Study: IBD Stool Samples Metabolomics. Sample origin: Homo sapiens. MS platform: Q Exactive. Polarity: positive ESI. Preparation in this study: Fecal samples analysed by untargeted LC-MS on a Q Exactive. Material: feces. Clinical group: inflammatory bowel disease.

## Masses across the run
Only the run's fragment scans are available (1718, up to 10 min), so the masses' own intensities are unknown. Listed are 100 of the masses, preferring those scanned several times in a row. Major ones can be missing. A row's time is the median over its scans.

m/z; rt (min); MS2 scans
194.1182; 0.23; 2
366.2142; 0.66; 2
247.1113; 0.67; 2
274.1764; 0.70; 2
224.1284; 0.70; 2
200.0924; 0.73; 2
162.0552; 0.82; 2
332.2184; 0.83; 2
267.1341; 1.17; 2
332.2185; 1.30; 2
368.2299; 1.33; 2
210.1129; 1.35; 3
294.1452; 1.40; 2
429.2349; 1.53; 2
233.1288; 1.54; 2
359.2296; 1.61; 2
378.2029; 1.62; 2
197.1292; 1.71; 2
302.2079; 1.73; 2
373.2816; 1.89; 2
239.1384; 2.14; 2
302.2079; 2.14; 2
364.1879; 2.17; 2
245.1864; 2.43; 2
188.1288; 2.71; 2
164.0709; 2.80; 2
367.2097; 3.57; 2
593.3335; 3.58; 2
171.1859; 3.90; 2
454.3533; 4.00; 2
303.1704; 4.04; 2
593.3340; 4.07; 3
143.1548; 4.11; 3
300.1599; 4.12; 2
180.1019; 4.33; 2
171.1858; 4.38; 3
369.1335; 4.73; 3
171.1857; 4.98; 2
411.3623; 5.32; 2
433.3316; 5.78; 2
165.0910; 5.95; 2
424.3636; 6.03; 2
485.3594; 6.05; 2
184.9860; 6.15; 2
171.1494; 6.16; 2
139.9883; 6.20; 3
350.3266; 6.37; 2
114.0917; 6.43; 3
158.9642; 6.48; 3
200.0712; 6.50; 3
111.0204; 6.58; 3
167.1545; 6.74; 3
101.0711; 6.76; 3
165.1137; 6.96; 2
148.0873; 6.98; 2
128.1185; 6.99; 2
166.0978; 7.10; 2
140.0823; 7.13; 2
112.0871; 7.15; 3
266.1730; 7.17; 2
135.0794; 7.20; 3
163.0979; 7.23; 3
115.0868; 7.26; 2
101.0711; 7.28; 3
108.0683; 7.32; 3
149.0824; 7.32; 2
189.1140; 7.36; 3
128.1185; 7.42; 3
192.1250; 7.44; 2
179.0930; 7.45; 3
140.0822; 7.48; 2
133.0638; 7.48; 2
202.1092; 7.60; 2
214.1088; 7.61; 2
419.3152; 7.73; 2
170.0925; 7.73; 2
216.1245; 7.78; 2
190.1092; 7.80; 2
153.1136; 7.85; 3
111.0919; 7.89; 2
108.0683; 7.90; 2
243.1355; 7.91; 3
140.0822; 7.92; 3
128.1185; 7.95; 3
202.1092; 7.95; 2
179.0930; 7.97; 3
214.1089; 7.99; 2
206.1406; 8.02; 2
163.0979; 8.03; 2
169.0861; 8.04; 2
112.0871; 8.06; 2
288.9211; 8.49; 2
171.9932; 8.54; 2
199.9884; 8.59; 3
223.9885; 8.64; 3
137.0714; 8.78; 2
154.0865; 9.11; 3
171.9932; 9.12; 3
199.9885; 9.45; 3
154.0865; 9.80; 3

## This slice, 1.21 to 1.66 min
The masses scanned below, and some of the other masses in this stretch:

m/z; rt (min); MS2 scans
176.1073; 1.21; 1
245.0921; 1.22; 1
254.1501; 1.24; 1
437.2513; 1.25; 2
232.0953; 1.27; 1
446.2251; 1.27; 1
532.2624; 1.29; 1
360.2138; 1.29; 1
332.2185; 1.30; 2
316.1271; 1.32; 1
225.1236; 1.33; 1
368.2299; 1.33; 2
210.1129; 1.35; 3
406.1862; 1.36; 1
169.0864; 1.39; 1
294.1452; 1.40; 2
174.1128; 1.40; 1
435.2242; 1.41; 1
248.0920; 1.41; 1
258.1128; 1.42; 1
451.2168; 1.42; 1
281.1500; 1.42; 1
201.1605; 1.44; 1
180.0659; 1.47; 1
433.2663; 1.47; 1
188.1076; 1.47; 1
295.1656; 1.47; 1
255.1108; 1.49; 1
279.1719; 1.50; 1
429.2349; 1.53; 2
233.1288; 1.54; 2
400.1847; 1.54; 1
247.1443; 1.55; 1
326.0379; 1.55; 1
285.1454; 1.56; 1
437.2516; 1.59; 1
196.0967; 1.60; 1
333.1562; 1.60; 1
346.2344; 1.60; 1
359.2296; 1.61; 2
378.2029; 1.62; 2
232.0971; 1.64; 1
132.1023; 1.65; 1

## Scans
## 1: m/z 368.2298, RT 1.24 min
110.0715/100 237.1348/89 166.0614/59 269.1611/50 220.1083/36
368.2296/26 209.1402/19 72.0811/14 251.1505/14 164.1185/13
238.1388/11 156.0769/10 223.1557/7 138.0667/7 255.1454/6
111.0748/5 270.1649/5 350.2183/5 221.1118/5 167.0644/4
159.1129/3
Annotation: Tentatively CC(C)CC(NC(=O)C(Cc1cnc[nH]1)NC(=O)C(N)C(C)C)C(=O)O or a related isomer (C17H29N5O4, [M+H]+). Confidence 0.52. Class: Polypeptides.
Chance of each structure for C17H29N5O4 [M+H]+: CCC(C)C(NC(=O)C(Cc1cnc[nH]1)NC(=O)C(N)C(C)C)C(=O)O (12%) | CC(C)CC(NC(=O)C(Cc1cnc[nH]1)NC(=O)C(N)C(C)C)C(=O)O (12%) | something else (76%)
Peaks: 368.2296 precursor | 350.2183 C17H28N5O3+ (H2O lost) | 269.1611 C12H21N4O3+ (C5H9NO lost) | 255.1454 C11H19N4O3+ | 251.1505 C12H19N4O2+ | 237.1348 C11H17N4O2+ | 223.1557 C11H19N4O+ | 220.1083 C11H14N3O2+ | 209.1402 C10H17N4O+ | 166.0614 C7H8N3O2+ | 164.1185 C9H14N3+ | 156.0769 C6H10N3O2+ | 138.0667 C6H8N3O+ | 110.0715 C5H8N3+ | 72.0811 C4H10N+

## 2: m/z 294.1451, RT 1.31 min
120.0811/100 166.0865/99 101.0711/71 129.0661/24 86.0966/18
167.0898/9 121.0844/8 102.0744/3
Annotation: Ion C14H20N3O4+, likely [M+H]+ of C14H19N3O4; structure open. Confidence 1.00. Class: Carboxylic acids and derivatives.
Peaks: 166.0865 C9H12NO2+ | 129.0661 C5H9N2O2+ | 120.0811 C8H10N+ | 101.0711 C4H9N2O+ | 86.0966 C5H12N+

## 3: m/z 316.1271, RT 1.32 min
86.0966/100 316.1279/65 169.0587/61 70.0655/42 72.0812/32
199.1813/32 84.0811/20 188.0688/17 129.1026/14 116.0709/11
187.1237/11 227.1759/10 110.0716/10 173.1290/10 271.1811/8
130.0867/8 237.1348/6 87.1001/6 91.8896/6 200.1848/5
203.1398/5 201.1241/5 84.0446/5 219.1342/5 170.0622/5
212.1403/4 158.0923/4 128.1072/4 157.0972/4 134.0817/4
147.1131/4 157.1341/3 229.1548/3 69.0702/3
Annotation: Elutes with scan 2, and the two masses fit one molecule, C14H19N3O4, as [M+H]+ there and [M+Na]+ here. That would make the ion C14H19N3NaO4+.
Peaks: 316.1279 precursor | 212.1403 C10H18N3O2+ | 201.1241 C9H17N2O3+ | 188.0688 C9H11NNaO2+ | 187.1237 C12H15N2+ | 173.1290 C8H17N2O2+ | 169.0587 C5H10N2NaO3+ | 158.0923 C6H12N3O2+ | 130.0867 C6H12NO2+ | 129.1026 C6H13N2O+ | 128.1072 C7H14NO+ | 116.0709 C5H10NO2+ | 110.0716 C5H8N3+ | 86.0966 C5H12N+ | 84.0811 C5H10N+ | 84.0446 C4H6NO+ | 72.0812 C4H10N+ | 70.0655 C4H8N+

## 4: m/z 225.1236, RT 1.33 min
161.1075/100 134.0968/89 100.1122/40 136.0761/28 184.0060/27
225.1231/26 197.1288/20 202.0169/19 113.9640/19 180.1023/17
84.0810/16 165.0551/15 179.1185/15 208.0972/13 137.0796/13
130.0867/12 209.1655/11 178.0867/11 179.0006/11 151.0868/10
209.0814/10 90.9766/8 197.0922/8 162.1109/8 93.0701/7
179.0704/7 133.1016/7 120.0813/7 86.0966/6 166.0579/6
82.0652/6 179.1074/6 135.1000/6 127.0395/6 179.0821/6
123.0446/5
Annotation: The ion is C11H17N2O3+. Confidence 0.98.
Peaks: 225.1231 precursor | 208.0972 C11H14NO3+ (NH3 lost) | 197.1288 C10H17N2O2+ (CO lost) | 197.0922 C9H13N2O3+ (C2H4 lost) | 180.1023 C10H14NO2+ (CH3NO lost) | 179.1185 C10H15N2O+ (CH2O2 lost) | 179.0821 C9H11N2O2+ (C2H6O lost) | 179.0704 C10H11O3+ (CH6N2 lost) | 178.0867 C10H12NO2+ (CH5NO lost) | 165.0551 C9H9O3+ (C2H8N2 lost) | 161.1075 C10H13N2+ (CH2O2 + H2O lost) | 151.0868 C8H11N2O+ (C3H6O2 lost) | 136.0761 C8H10NO+ (C3H7NO2 lost) | 134.0968 C9H12N+ (C2H5NO3 lost) | 133.1016 C10H13+ (CH4N2O3 lost) | 130.0867 C6H12NO2+ (C5H5NO lost) | 127.0395 C6H7O3+ (C5H10N2 lost) | 123.0446 C7H7O2+ | 120.0813 C8H10N+ | 100.1122 C6H14N+ | 93.0701 C7H9+ | 86.0966 C5H12N+ | 84.0810 C5H10N+ | 82.0652 C5H8N+

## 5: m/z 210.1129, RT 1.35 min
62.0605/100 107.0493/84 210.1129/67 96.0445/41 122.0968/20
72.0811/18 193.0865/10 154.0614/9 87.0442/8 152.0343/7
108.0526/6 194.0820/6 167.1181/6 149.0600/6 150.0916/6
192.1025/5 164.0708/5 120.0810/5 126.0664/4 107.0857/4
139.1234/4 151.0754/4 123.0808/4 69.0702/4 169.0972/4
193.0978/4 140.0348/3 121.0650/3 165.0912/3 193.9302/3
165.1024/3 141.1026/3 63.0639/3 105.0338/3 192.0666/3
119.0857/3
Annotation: Ion C11H16NO3+, likely [M+H]+ of C11H15NO3; structure open. Confidence 0.93.
Chance of each structure for C11H15NO3 [M+H]+: N-(2-hydroxyethyl)-3-(4-hydroxyphenyl)propanamide, O=C(CCc1ccc(O)cc1)NCCO (17%) | NCCOC(=O)CCc1ccccc1O (11%) | NCCOC(=O)CCc1ccc(O)cc1 (in silico) (9%) | something else (63%)
Peaks: 210.1129 precursor | 194.0820 C10H12NO3+ (CH4 lost) | 193.0865 C11H13O3+ (NH3 lost) | 192.1025 C11H14NO2+ (H2O lost) | 164.0708 C9H10NO2+ (C2H6O lost) | 152.0343 C7H6NO3+ (C4H10 lost) | 151.0754 C9H11O2+ (C2H5NO lost) | 150.0916 C9H12NO+ (C2H4O2 lost) | 149.0600 C9H9O2+ (C2H7NO lost) | 122.0968 C8H12N+ (C3H4O3 lost) | 120.0810 C8H10N+ (C3H6O3 lost) | 107.0857 C8H11+ | 107.0493 C7H7O+ | 96.0445 C5H6NO+ | 87.0442 C4H7O2+ | 72.0811 C4H10N+ | 62.0605 C2H8NO+

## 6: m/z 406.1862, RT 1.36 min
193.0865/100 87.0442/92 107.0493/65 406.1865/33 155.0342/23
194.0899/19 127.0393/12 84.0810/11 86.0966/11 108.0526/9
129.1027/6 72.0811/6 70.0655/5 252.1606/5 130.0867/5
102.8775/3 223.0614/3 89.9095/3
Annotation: Appears at about the same time as scan 1, and together they fit one molecule, C17H29N5O4, as [M+H]+ there and [M+K]+ here. From this scan alone: Tentative composition C21H28NO7+. Confidence 0.66.
Peaks: 406.1865 precursor | 252.1606 C14H22NO3+ | 193.0865 C11H13O3+ | 155.0342 C7H7O4+ | 130.0867 C6H12NO2+ | 127.0393 C6H7O3+ | 107.0493 C7H7O+ | 87.0442 C4H7O2+ | 86.0966 C5H12N+ | 84.0810 C5H10N+ | 72.0811 C4H10N+ | 70.0655 C4H8N+

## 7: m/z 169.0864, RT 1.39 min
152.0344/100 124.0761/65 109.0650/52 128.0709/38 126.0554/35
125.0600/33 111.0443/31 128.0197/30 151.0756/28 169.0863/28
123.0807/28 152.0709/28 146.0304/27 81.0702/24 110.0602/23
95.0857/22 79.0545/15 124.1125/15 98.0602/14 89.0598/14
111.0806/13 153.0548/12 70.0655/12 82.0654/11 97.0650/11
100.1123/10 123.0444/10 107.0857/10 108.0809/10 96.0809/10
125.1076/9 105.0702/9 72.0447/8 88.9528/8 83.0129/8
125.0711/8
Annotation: Mass differences fit H2O to 151.0756, CH2O2 to 123.0807, C2H4O2 to 109.0650, C2H2O3 to 95.0857. Fragments with one fitting formula: 153.0548 C8H9O3+, 128.0709 C6H10NO2+, 126.0554 C6H8NO2+, 125.0711 C6H9N2O+, 125.0600 C7H9O2+, 124.0761 C7H10NO+, 123.0807 C8H11O+, 123.0444 C7H7O2+, 111.0806 C7H11O+, 111.0443 C6H7O2+, 110.0602 C6H8NO+, 109.0650 C7H9O+, 108.0809 C7H10N+, 107.0857 C8H11+, 105.0702 C8H9+, 98.0602 C5H8NO+, 97.0650 C6H9O+, 96.0809 C6H10N+, 95.0857 C7H11+, 89.0598 C4H9O2+, 83.0129 C4H3O2+, 81.0702 C6H9+, 79.0545 C6H7+. No confident formula. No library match.

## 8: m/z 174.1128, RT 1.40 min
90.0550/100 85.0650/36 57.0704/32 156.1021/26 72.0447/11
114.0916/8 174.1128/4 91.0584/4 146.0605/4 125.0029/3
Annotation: Ion C8H16NO3+, likely [M+H]+ of C8H15NO3; structure open. Confidence 0.99. Class: Carboxylic acids and derivatives.
Chance of each structure for C8H15NO3 [M+H]+: isovalerylalanine, CC(C)CC(=O)NC(C)C(=O)O (12%) | 2-(pentanoylamino)propanoic acid, CCCCC(=O)NC(C)C(=O)O (in silico) (3%) | something else (85%)
Peaks: 174.1128 precursor | 156.1021 C8H14NO2+ (H2O lost) | 114.0916 C6H12NO+ (C2H4O2 lost) | 90.0550 C3H8NO2+ (C5H8O lost) | 85.0650 C5H9O+ (C3H7NO2 lost) | 72.0447 C3H6NO+ | 57.0704 C4H9+

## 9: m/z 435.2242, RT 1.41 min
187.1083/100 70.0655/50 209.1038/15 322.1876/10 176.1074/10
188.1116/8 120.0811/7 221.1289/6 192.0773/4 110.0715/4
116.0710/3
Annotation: Ion C21H31N4O6+, likely [M+H]+ of C21H30N4O6; structure open. Confidence 0.95. Class: Polypeptides.
Chance of each structure for C21H30N4O6 [M+H]+: CC(NC(=O)C1CCCN1C(=O)C(Cc1ccccc1)NC(=O)C(N)C(C)O)C(=O)O (in silico) (11%) | CC(NC(=O)C1CCCN1C(=O)C(NC(=O)C(N)Cc1ccccc1)C(C)O)C(=O)O (in silico) (5%) | something else (84%)
Peaks: 221.1289 C12H17N2O2+ | 209.1038 C9H13N4O2+ | 187.1083 C8H15N2O3+ | 176.1074 C11H14NO+ | 120.0811 C8H10N+ | 70.0655 C4H8N+

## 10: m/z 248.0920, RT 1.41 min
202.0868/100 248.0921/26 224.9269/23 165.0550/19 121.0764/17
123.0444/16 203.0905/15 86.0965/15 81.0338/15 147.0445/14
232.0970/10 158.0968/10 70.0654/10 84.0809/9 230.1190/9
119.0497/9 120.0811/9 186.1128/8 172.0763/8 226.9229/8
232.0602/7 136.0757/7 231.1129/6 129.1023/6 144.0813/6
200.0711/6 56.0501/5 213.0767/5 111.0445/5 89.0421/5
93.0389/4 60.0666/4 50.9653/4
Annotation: Ion C13H14NO4+, likely [M+H]+ of C13H13NO4; structure open. Confidence 0.89.
Chance of each structure for C13H13NO4 [M+H]+: 2-(but-2-ynoylamino)-3-(4-hydroxyphenyl)propanoic acid, CC#CC(=O)NC(Cc1ccc(O)cc1)C(=O)O (40%) | something else (60%)
Peaks: 248.0921 precursor | 232.0602 C12H10NO4+ (CH4 lost) | 202.0868 C12H12NO2+ (CH2O2 lost) | 200.0711 C12H10NO2+ (CH4O2 lost) | 172.0763 C11H10NO+ (C2H4O3 lost) | 165.0550 C9H9O3+ (C4H5NO lost) | 158.0968 C11H12N+ (C2H2O4 lost) | 147.0445 C9H7O2+ | 144.0813 C10H10N+ | 136.0757 C8H10NO+ | 123.0444 C7H7O2+ | 120.0811 C8H10N+ | 119.0497 C8H7O+ | 111.0445 C6H7O2+ | 84.0809 C5H10N+ | 81.0338 C5H5O+ | 70.0654 C4H8N+ | 56.0501 C3H6N+

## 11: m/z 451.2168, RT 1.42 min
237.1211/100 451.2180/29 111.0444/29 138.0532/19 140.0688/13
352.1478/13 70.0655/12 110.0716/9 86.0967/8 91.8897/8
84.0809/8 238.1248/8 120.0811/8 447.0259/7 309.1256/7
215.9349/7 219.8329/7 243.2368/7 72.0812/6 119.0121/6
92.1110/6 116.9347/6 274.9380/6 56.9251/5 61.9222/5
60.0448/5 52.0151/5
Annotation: Ion C19H32N4NaO7+, likely [M+Na]+ of C19H32N4O7; structure open. Confidence 0.93. Class: Polypeptides. This ion alone may not settle the call.
Peaks: 451.2180 precursor | 352.1478 C14H23N3NaO6+ (C5H9NO lost) | 237.1211 C10H18N2NaO3+ | 140.0688 C5H11NNaO2+ | 138.0532 C5H9NNaO2+ | 120.0811 C8H10N+ | 111.0444 C6H7O2+ | 110.0716 C5H8N3+ | 86.0967 C5H12N+ | 84.0809 C5H10N+ | 72.0812 C4H10N+ | 70.0655 C4H8N+ | 60.0448 C2H6NO+ | 52.0151 CH3NNa+

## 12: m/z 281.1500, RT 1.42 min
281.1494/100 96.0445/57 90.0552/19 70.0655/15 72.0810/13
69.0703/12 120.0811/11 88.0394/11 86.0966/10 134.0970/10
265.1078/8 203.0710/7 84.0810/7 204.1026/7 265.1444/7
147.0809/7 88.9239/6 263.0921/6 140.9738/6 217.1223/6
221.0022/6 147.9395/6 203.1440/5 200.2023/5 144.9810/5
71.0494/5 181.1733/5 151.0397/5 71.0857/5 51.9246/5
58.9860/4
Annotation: Tentative composition C14H21N2O4+. This scan alone may not settle the call. Confidence 0.73.
Peaks: 281.1494 precursor | 204.1026 C12H14NO2+ (C2H7NO2 lost) | 203.0710 C12H11O3+ | 151.0397 C8H7O3+ | 147.0809 C10H11O+ | 134.0970 C9H12N+ | 120.0811 C8H10N+ | 96.0445 C5H6NO+ | 90.0552 C3H8NO2+ | 88.0394 C3H6NO2+ | 86.0966 C5H12N+ | 84.0810 C5H10N+ | 72.0810 C4H10N+ | 71.0857 C5H11+ | 71.0494 C4H7O+ | 70.0655 C4H8N+ | 69.0703 C5H9+

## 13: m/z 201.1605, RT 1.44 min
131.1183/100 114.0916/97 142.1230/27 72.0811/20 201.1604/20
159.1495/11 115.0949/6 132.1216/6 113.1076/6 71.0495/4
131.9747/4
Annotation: Ion C10H21N2O2+, likely [M+H]+ of C10H20N2O2; structure open. Confidence 0.98.
Peaks: 201.1604 precursor | 159.1495 C8H19N2O+ (C2H2O lost) | 142.1230 C8H16NO+ (C2H5NO lost) | 131.1183 C6H15N2O+ (C4H6O lost) | 114.0916 C6H12NO+ (C4H9NO lost) | 113.1076 C6H13N2+ (C4H8O2 lost) | 72.0811 C4H10N+

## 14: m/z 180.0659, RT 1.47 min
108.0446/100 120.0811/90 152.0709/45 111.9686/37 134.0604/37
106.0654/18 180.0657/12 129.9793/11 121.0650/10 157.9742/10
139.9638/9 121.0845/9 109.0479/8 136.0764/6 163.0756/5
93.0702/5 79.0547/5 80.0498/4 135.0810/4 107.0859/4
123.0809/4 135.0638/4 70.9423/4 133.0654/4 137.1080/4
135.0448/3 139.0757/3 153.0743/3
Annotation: The ion is C9H10NO3+. Confidence 0.99.
Chance of each structure: 2-[2-formyl-5-(hydroxymethyl)pyrrol-1-yl]propanoic acid, CC(C(=O)O)n1c(C=O)ccc1CO as [M+H-H2O]+ (in silico) (12%) | CC1C(=O)OCc2ccc(C=O)n21 as [M+H]+ (8%) | something else (80%)
Peaks: 180.0657 precursor | 152.0709 C8H10NO2+ (CO lost) | 136.0764 C8H10NO+ (CO2 lost) | 134.0604 C8H8NO+ (CH2O2 lost) | 121.0650 C8H9O+ (CHNO2 lost) | 108.0446 C6H6NO+ (C3H4O2 lost) | 106.0654 C7H8N+ (C2H2O3 lost) | 93.0702 C7H9+ (C2HNO3 lost) | 80.0498 C5H6N+ | 79.0547 C6H7+

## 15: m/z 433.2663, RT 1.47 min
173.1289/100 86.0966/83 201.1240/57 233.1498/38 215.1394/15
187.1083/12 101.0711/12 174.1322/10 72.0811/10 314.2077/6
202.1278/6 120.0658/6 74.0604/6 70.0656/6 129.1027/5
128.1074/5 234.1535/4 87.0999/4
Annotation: Ion C19H37N4O7+, likely [M+H]+ of C19H36N4O7; structure open. Confidence 1.00.
Chance of each structure for C19H36N4O7 [M+H]+: CC(C)CC(NC(=O)C(NC(=O)C(N)C(C)O)C(C)C)C(=O)NC(C(=O)O)C(C)O (in silico) (8%) | CCC(C)C(NC(=O)C(NC(=O)C(N)C(C)O)C(C)C)C(=O)NC(C(=O)O)C(C)O (in silico) (3%) | something else (89%)
Peaks: 314.2077 C15H28N3O4+ | 233.1498 C10H21N2O4+ | 215.1394 C10H19N2O3+ | 201.1240 C9H17N2O3+ | 187.1083 C8H15N2O3+ | 173.1289 C8H17N2O2+ | 129.1027 C6H13N2O+ | 128.1074 C7H14NO+ | 120.0658 C4H10NO3+ | 101.0711 C4H9N2O+ | 86.0966 C5H12N+ | 74.0604 C3H8NO+ | 72.0811 C4H10N+ | 70.0656 C4H8N+

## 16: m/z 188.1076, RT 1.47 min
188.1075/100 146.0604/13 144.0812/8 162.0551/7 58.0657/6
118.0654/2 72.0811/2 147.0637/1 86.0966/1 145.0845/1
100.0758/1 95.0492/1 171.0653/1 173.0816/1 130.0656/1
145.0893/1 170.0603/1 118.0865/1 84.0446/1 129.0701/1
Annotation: Tentative composition C12H14NO+. This scan alone may not settle the call. Confidence 0.69.
Peaks: 188.1075 precursor | 146.0604 C9H8NO+ (C3H6 lost) | 144.0812 C10H10N+ (C2H4O lost) | 130.0656 C9H8N+ (C3H6O lost) | 129.0701 C10H9+ (C2H5NO lost) | 118.0654 C8H8N+ (C4H6O lost) | 100.0758 C5H10NO+ (C7H4 lost) | 95.0492 C6H7O+ (C6H7N lost) | 84.0446 C4H6NO+ | 72.0811 C4H10N+ | 58.0657 C3H8N+

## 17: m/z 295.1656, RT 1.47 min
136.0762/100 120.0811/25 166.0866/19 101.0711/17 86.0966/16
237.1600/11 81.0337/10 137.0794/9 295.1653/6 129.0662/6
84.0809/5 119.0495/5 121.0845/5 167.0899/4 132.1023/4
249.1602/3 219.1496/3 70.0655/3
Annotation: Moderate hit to H-Tyr-Leu-OH, CC(C)CC(NC(=O)C(N)Cc1ccc(O)cc1)C(=O)O; C15H22N2O4 as [M+H]+. The formula is firmer than the structure. Belongs to Carboxylic acids and derivatives.
Peaks: 295.1653 precursor | 249.1602 C14H21N2O2+ (CH2O2 lost) | 166.0866 C9H12NO2+ | 136.0762 C8H10NO+ | 132.1023 C6H14NO2+ | 120.0811 C8H10N+ | 119.0495 C8H7O+ | 86.0966 C5H12N+ | 84.0809 C5H10N+ | 70.0655 C4H8N+

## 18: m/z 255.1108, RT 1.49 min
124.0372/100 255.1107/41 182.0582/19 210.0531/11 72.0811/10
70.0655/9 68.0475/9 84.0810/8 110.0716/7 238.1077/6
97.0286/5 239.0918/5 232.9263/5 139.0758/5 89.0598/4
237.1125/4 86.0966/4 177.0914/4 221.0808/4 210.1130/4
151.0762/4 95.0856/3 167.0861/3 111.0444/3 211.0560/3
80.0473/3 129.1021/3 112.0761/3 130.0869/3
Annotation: Tentatively 2-(dimethylamino)-3-(1H-indol-3-yl)propanoic acid, CN(C)C(Cc1c[nH]c2ccccc12)C(=O)O or a related isomer (C13H16N2O2, [M+Na]+). Confidence 0.51.
Chance of each structure for C13H16N2O2 [M+Na]+: 2-(dimethylamino)-3-(1H-indol-3-yl)propanoic acid, CN(C)C(Cc1c[nH]c2ccccc12)C(=O)O (39%) | 2-(ethylamino)-3-(1H-indol-3-yl)propanoic acid, CCNC(Cc1c[nH]c2ccccc12)C(=O)O (17%) | something else (44%)
Peaks: 255.1107 precursor | 210.0531 C11H9NNaO2+ (C2H7N lost) | 182.0582 C10H9NNaO+ (C3H7NO lost) | 139.0758 C8H11O2+ | 124.0372 C4H7NNaO2+ | 97.0286 C5H5O2+ | 86.0966 C5H12N+ | 84.0810 C5H10N+ | 72.0811 C4H10N+ | 70.0655 C4H8N+ | 68.0475 C2H7NNa+

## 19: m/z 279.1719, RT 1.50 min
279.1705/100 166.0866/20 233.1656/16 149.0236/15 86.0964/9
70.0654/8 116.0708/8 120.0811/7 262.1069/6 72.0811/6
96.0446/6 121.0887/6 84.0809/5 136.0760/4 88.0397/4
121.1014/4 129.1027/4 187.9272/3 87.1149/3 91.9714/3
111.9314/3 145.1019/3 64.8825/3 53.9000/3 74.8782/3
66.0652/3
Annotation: Tentative composition C15H23N2O3+. Confidence 0.82.
Peaks: 279.1705 precursor | 233.1656 C14H21N2O+ (CH2O2 lost) | 166.0866 C9H12NO2+ | 149.0236 C8H5O3+ | 145.1019 C11H13+ | 136.0760 C8H10NO+ | 129.1027 C6H13N2O+ | 121.1014 C9H13+ | 121.0887 C8H11N+• | 120.0811 C8H10N+ | 116.0708 C5H10NO2+ | 96.0446 C5H6NO+ | 88.0397 C3H6NO2+ | 86.0964 C5H12N+ | 84.0809 C5H10N+ | 72.0811 C4H10N+ | 70.0654 C4H8N+

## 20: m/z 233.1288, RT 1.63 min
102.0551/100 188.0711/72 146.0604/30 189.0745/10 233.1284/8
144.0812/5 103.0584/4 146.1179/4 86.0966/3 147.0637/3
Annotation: Appears at about the same time as scan 18, and together they fit one molecule, C13H16N2O2, as [M+Na]+ there and [M+H]+ here. Likely 2-(dimethylamino)-3-(1H-indol-3-yl)propanoic acid, CN(C)C(Cc1c[nH]c2ccccc12)C(=O)O (C13H16N2O2, [M+H]+). Confidence 0.71. Class: Indoles and derivatives.
Chance of each structure for C13H16N2O2 [M+H]+: 2-(dimethylamino)-3-(1H-indol-3-yl)propanoic acid, CN(C)C(Cc1c[nH]c2ccccc12)C(=O)O (71%) | something else (29%)
Peaks: 233.1284 precursor | 188.0711 C11H10NO2+ (C2H7N lost) | 146.0604 C9H8NO+ (C4H9NO lost) | 144.0812 C10H10N+ (C3H7NO2 lost) | 102.0551 C4H8NO2+

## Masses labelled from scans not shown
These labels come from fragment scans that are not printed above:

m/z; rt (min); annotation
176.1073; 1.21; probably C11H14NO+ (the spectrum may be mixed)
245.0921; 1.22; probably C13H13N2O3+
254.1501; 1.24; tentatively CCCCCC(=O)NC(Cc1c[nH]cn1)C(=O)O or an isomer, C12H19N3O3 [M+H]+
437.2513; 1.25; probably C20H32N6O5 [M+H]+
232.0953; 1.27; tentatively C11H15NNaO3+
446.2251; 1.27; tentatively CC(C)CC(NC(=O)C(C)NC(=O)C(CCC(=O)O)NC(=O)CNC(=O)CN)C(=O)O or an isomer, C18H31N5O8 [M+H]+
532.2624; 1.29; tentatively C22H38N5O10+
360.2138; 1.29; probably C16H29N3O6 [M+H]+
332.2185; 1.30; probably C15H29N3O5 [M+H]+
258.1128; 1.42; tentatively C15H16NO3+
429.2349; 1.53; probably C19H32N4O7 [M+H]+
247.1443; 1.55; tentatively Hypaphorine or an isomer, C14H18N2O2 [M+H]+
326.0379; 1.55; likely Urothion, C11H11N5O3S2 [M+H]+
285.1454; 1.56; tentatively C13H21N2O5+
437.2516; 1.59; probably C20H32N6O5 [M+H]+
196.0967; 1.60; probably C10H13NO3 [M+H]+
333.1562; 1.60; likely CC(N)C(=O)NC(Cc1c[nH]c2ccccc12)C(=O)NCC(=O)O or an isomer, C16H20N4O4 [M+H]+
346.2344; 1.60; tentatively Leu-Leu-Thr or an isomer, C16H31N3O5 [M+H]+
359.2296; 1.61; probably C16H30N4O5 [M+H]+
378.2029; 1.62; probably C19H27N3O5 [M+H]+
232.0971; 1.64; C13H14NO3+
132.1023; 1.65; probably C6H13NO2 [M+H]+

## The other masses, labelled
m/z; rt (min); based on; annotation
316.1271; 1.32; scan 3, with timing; probably [M+Na]+ of the molecule that gives 294.1452 (C14H19N3O4)
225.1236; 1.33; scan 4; C11H17N2O3+
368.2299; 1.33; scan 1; tentatively CC(C)CC(NC(=O)C(Cc1cnc[nH]1)NC(=O)C(N)C(C)C)C(=O)O or an isomer, C17H29N5O4 [M+H]+
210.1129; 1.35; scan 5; probably C11H15NO3 [M+H]+
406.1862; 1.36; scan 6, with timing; tentatively C21H28NO7+, though it may just be [M+K]+ of the molecule that gives 368.2299 (C17H29N5O4)
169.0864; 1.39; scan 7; no label
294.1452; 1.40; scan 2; probably C14H19N3O4 [M+H]+
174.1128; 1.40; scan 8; probably C8H15NO3 [M+H]+
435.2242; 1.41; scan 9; probably C21H30N4O6 [M+H]+
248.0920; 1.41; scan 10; probably C13H13NO4 [M+H]+
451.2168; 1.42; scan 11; probably C19H32N4O7 [M+Na]+
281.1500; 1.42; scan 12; tentatively C14H21N2O4+
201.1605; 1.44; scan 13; probably C10H20N2O2 [M+H]+
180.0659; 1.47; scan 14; C9H10NO3+
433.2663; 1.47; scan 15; probably C19H36N4O7 [M+H]+
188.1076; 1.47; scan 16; tentatively C12H14NO+
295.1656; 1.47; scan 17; tentatively H-Tyr-Leu-OH or an isomer, C15H22N2O4 [M+H]+
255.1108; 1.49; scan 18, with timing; probably [M+Na]+ of the molecule that gives 233.1288 (C13H16N2O2)
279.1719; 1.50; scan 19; tentatively C15H23N2O3+
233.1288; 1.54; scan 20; likely 2-(dimethylamino)-3-(1H-indol-3-yl)propanoic acid, C13H16N2O2 [M+H]+
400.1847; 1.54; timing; probably [M+Na]+ of the molecule that gives 378.2029 (C19H27N3O5)

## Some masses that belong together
- At 1.40 min, 2 masses probably come from one molecule, C14H19N3O4: 294.1452 [M+H]+ and 316.1271 [M+Na]+.
- At 1.54 min, 2 masses probably come from one molecule, likely 2-(dimethylamino)-3-(1H-indol-3-yl)propanoic acid (C13H16N2O2): 233.1288 [M+H]+ and 255.1108 [M+Na]+.
- At 1.62 min, 2 masses probably come from one molecule, C19H27N3O5: 378.2029 [M+H]+ and 400.1847 [M+Na]+.